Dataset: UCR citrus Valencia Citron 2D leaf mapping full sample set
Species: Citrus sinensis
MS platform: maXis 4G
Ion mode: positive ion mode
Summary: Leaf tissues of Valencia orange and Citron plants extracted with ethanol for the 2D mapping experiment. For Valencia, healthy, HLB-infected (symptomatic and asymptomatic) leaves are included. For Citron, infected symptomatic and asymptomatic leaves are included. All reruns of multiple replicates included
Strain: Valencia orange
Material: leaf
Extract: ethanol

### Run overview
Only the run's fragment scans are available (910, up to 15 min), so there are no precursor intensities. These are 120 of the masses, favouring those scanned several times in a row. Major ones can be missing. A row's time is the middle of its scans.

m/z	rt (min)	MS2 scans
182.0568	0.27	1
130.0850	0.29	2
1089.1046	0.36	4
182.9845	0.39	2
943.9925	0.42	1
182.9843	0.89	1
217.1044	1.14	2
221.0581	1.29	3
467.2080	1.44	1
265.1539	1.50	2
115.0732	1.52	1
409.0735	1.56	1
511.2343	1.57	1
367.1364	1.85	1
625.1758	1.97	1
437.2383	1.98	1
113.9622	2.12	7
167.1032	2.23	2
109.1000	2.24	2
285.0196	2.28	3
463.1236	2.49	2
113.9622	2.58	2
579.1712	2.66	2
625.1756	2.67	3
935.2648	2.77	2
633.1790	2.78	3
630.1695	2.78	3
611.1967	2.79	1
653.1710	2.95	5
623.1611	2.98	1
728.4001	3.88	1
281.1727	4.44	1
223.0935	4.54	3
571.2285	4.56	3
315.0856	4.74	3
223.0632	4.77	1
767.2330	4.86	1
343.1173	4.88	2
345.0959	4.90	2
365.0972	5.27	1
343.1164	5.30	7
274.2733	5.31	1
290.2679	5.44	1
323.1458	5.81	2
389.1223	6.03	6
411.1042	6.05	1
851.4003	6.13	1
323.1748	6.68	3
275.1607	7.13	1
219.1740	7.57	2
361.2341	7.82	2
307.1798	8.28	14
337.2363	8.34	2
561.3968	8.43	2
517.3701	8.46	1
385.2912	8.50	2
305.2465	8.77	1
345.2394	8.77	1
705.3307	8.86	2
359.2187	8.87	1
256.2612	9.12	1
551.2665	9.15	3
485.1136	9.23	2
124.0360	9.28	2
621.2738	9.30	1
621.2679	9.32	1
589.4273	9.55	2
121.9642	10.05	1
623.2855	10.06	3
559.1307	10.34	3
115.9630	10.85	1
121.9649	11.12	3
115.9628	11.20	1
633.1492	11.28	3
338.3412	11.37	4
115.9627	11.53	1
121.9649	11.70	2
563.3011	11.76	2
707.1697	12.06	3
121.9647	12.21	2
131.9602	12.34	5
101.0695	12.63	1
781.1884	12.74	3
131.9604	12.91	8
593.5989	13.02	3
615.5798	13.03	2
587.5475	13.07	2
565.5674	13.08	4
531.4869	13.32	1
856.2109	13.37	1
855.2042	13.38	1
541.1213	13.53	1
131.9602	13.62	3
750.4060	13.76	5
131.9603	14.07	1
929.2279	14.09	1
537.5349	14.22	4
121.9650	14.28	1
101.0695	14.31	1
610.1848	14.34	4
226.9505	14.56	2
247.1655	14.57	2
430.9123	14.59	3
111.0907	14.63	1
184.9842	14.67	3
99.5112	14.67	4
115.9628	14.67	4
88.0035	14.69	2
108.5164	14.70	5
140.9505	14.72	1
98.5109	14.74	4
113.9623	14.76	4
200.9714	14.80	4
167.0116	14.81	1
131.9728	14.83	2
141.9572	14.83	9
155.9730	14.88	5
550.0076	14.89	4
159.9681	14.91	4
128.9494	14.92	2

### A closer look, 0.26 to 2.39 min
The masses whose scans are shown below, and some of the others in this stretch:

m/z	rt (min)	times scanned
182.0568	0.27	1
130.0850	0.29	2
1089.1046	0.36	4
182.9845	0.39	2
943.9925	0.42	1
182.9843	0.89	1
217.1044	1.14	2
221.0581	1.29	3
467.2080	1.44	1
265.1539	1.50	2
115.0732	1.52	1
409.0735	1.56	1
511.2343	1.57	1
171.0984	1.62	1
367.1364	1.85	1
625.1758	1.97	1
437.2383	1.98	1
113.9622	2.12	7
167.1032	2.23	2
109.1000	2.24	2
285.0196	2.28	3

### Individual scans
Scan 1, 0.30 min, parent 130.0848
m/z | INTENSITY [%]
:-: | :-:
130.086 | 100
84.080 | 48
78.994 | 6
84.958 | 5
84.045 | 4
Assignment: C6H12NO2+; most likely C6H11NO2 as [M+H]+. No structure assigned. Estimated probability 0.78.
Assigned peaks: 84.045 C4H6NO+ loss of C2H6O; 84.080 C5H10N+ loss of CH2O2; 130.086 precursor

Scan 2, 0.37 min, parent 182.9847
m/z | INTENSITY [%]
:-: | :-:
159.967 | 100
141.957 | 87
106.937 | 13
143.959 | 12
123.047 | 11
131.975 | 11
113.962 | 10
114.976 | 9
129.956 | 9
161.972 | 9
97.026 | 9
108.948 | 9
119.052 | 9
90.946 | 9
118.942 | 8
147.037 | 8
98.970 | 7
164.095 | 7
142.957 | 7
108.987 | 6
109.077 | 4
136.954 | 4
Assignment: Likely inorganic or metal-containing ion. This scan alone may not settle the call. Estimated probability 0.78.

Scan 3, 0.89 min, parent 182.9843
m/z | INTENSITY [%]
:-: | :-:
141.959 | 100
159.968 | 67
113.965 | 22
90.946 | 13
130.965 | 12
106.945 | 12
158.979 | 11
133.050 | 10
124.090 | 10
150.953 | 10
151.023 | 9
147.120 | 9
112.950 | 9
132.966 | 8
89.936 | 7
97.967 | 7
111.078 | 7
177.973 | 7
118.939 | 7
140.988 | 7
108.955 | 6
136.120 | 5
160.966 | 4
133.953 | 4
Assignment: Likely inorganic or metal-containing ion. Estimated probability 0.80.

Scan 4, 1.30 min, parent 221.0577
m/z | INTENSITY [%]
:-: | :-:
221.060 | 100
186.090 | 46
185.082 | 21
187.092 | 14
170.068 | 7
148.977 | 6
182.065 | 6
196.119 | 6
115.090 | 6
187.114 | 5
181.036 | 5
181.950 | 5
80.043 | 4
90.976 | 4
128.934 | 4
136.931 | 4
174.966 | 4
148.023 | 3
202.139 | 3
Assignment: C10H10ClN4+; most likely C10H9ClN4 as [M+H]+. No structure assigned. This scan alone may not settle the call. Estimated probability 0.86.
Candidates for C10H9ClN4 [M+H]+, with the chance of each: 4-N-(5-chloropyrimidin-2-yl)benzene-1,4-diamine, Nc1ccc(Nc2ncc(Cl)cn2)cc1: 0.24; Nc1ccc(Nc2nccc(Cl)n2)cc1 (in silico): 0.11; 4-N-(6-chloropyridazin-3-yl)benzene-1,4-diamine, Nc1ccc(Nc2ccc(Cl)nn2)cc1: 0.03; none of these: 0.62
Assigned peaks: 185.082 C10H9N4+ loss of HCl; 221.060 precursor

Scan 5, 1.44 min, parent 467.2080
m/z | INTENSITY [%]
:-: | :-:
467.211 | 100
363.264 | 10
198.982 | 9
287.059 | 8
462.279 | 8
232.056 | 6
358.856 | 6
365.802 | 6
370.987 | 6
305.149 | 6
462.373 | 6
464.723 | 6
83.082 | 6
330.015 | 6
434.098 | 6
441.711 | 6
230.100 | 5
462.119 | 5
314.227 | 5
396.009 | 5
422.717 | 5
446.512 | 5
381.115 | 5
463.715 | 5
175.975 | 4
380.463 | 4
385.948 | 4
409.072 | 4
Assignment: Ion formula C18H36NaO12+; adduct and structure open. Another ion of the same compound would help confirm this.

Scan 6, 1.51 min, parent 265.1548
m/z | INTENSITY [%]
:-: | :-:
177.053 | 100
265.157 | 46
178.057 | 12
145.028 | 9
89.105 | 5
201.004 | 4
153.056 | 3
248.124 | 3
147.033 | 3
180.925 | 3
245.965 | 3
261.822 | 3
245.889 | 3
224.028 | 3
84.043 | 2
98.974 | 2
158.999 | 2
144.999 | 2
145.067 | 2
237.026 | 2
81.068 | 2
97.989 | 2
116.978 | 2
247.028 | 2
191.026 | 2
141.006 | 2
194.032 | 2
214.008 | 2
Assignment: Likely Feruloylputrescine, COc1cc(C=CC(=O)NCCCCN)ccc1O (C14H20N2O3, [M+H]+). Estimated probability 0.74. Class: Cinnamic acids and derivatives. This scan alone may not settle the call.
Candidates for C14H20N2O3 [M+H]+, with the chance of each: Feruloylputrescine, COc1cc(C=CC(=O)NCCCCN)ccc1O: 0.74; none of these: 0.26
Assigned peaks: 145.028 C9H5O2+; 177.053 C10H9O3+ feruloyl acylium; 265.157 precursor

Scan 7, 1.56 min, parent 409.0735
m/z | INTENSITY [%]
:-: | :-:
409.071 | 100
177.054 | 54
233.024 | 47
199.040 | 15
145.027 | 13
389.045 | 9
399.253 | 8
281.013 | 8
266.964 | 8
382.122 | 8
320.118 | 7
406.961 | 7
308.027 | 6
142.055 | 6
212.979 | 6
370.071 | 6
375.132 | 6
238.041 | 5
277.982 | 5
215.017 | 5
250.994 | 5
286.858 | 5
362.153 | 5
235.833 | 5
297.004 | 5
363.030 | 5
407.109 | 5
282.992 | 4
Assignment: Tentative composition C16H18NaO11+. Estimated probability 0.57.
Candidates for C16H18O11 [M+Na]+, with the chance of each: O-Feruloylgalactaric acid, COc1cc(C=CC(=O)OC(C(=O)O)C(O)C(O)C(O)C(=O)O)ccc1O: 0.20; none of these: 0.80
Assigned peaks: 177.054 C10H9O3+; 199.040 C12H7O3+; 281.013 C8H9O11+; 363.030 C14H12NaO10+ loss of C2H6O; 409.071 precursor

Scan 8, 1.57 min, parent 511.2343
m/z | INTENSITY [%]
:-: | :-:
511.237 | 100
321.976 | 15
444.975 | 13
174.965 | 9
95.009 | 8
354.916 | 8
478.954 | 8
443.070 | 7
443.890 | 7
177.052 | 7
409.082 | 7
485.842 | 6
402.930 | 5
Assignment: Tentative composition C20H40NaO13+. Another ion of the same compound would help confirm this.

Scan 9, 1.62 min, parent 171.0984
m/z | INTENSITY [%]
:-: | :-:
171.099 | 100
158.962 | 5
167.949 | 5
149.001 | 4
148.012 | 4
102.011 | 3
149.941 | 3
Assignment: Ion formula C7H16NaO3+; adduct and structure open. Another ion of the same compound would help confirm this.

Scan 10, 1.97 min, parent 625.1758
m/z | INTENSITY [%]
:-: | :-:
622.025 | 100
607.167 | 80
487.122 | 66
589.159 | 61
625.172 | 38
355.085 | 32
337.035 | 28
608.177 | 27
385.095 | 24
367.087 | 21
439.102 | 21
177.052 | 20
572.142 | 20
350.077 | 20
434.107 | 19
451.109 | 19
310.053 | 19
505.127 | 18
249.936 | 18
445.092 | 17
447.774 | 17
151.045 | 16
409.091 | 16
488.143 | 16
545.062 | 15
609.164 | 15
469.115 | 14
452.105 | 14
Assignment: Ion formula C28H33O16+; adduct and structure open. Estimated probability 0.96.
Assigned peaks: 355.085 C12H19O12+; 367.087 C13H19O12+; 385.095 C13H21O13+; 445.092 C25H17O8+; 451.109 C17H23O14+; 469.115 C17H25O15+; 487.122 C24H23O11+; 607.167 C28H31O15+ loss of H2O; 625.172 precursor

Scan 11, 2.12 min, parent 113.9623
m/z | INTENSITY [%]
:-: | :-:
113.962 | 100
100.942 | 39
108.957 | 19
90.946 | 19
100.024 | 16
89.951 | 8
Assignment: Reads as iron adduct ion (FeC2H4NO+). This scan alone may not settle the call. Estimated probability 0.88.

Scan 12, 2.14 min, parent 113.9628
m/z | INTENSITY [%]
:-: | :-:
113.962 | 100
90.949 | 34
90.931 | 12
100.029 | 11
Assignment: Likely inorganic or metal-containing ion. This scan alone may not settle the call. Estimated probability 0.62.

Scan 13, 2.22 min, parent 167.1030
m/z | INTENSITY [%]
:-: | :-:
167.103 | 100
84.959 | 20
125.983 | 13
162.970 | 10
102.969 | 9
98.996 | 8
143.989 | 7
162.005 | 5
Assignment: Tentative composition C6H11N6+. This scan alone may not settle the call.

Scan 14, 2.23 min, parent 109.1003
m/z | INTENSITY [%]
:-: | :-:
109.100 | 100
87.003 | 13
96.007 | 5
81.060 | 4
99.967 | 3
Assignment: Tentative composition C8H13+. This scan alone may not settle the call.

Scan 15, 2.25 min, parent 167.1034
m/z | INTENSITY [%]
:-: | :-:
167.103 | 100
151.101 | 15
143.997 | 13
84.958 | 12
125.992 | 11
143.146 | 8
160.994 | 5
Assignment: Tentative composition C6H11N6+. This scan alone may not settle the call.

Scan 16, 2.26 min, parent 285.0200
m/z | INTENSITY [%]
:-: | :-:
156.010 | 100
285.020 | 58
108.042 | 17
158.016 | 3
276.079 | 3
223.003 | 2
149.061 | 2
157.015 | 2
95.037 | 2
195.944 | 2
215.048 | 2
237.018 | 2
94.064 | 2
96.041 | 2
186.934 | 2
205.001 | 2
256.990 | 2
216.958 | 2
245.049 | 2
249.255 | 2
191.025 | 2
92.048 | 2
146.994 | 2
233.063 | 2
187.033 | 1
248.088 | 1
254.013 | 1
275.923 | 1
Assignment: Likely Sulfachloropyridazine, Nc1ccc(S(=O)(=O)Nc2ccc(Cl)nn2)cc1 (C10H9ClN4O2S, [M+H]+). Estimated probability 0.79. Class: Benzene and substituted derivatives.
Candidates for C10H9ClN4O2S [M+H]+, with the chance of each: Sulfachloropyridazine, Nc1ccc(S(=O)(=O)Nc2ccc(Cl)nn2)cc1: 0.79; Sulfaclozine, Nc1ccc(S(=O)(=O)Nc2cncc(Cl)n2)cc1: 0.15; sulfachlorpyrazine, Nc1ccc(S(=O)(=O)Nc2cnc(Cl)cn2)cc1: 0.03; none of these: 0.03
Assigned peaks: 156.010 C6H6NO2S+ from *S(=O)(=O)c1ccc(N)cc1; 285.020 precursor

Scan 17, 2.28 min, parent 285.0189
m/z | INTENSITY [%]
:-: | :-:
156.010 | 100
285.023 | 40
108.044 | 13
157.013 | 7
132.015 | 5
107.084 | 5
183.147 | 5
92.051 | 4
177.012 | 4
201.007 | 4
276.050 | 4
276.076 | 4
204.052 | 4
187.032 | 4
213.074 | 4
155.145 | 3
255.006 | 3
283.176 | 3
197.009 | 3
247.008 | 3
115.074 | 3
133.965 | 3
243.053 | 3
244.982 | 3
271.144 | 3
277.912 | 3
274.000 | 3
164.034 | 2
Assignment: Tentatively Sulfachloropyridazine, Nc1ccc(S(=O)(=O)Nc2ccc(Cl)nn2)cc1 (C10H9ClN4O2S, [M+H]+). Estimated probability 0.56. Class: Benzene and substituted derivatives.
Candidates for C10H9ClN4O2S [M+H]+, with the chance of each: Sulfachloropyridazine, Nc1ccc(S(=O)(=O)Nc2ccc(Cl)nn2)cc1: 0.56; Sulfaclozine, Nc1ccc(S(=O)(=O)Nc2cncc(Cl)n2)cc1: 0.27; none of these: 0.17
Assigned peaks: 108.044 C6H6NO+; 285.023 precursor

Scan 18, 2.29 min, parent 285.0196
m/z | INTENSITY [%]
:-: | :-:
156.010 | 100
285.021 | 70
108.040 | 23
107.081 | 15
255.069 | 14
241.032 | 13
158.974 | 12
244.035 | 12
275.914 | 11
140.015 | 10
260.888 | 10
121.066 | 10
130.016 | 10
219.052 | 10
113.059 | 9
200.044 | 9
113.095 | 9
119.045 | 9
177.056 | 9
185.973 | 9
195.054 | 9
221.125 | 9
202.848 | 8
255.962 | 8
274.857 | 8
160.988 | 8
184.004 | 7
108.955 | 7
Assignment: Tentatively Sulfachloropyridazine, Nc1ccc(S(=O)(=O)Nc2ccc(Cl)nn2)cc1 (C10H9ClN4O2S, [M+H]+). Estimated probability 0.56. Class: Benzene and substituted derivatives.
Candidates for C10H9ClN4O2S [M+H]+, with the chance of each: Sulfachloropyridazine, Nc1ccc(S(=O)(=O)Nc2ccc(Cl)nn2)cc1: 0.56; Sulfaclozine, Nc1ccc(S(=O)(=O)Nc2cncc(Cl)n2)cc1: 0.25; none of these: 0.19
Assigned peaks: 113.059 C6H9O2+; 121.066 C8H9O+; 130.016 C4H5ClN3+; 156.010 C6H6NO2S+; 200.044 C10H6N3O2+; 285.021 precursor

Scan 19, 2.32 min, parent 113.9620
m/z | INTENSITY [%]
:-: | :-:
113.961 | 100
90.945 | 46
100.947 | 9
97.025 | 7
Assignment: Likely inorganic or metal-containing ion. Estimated probability 0.80.

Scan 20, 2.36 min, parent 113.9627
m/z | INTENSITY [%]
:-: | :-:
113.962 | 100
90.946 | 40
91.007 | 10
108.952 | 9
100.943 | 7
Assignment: Likely inorganic or metal-containing ion. This scan alone may not settle the call. Estimated probability 0.77.

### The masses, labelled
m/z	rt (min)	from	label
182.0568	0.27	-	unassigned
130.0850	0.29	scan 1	probably C6H11NO2 [M+H]+
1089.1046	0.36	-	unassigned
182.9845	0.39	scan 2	probably an inorganic or metal-containing ion
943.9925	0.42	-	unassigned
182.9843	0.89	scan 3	probably an inorganic or metal-containing ion
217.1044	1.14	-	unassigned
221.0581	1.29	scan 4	probably C10H9ClN4 [M+H]+
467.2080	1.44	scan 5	probably C18H36NaO12+
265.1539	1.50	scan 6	likely Feruloylputrescine, C14H20N2O3 [M+H]+
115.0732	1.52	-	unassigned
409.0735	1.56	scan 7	tentatively C16H18NaO11+
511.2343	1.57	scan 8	tentatively C20H40NaO13+
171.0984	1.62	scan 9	probably C7H16NaO3+
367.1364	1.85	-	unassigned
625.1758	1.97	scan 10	C28H33O16+
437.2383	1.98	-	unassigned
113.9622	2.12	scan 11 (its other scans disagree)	probably an iron adduct ion
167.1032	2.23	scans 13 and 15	tentatively C6H11N6+
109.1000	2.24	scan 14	tentatively C8H13+
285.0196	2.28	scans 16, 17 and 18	likely Sulfachloropyridazine, C10H9ClN4O2S [M+H]+, often an added standard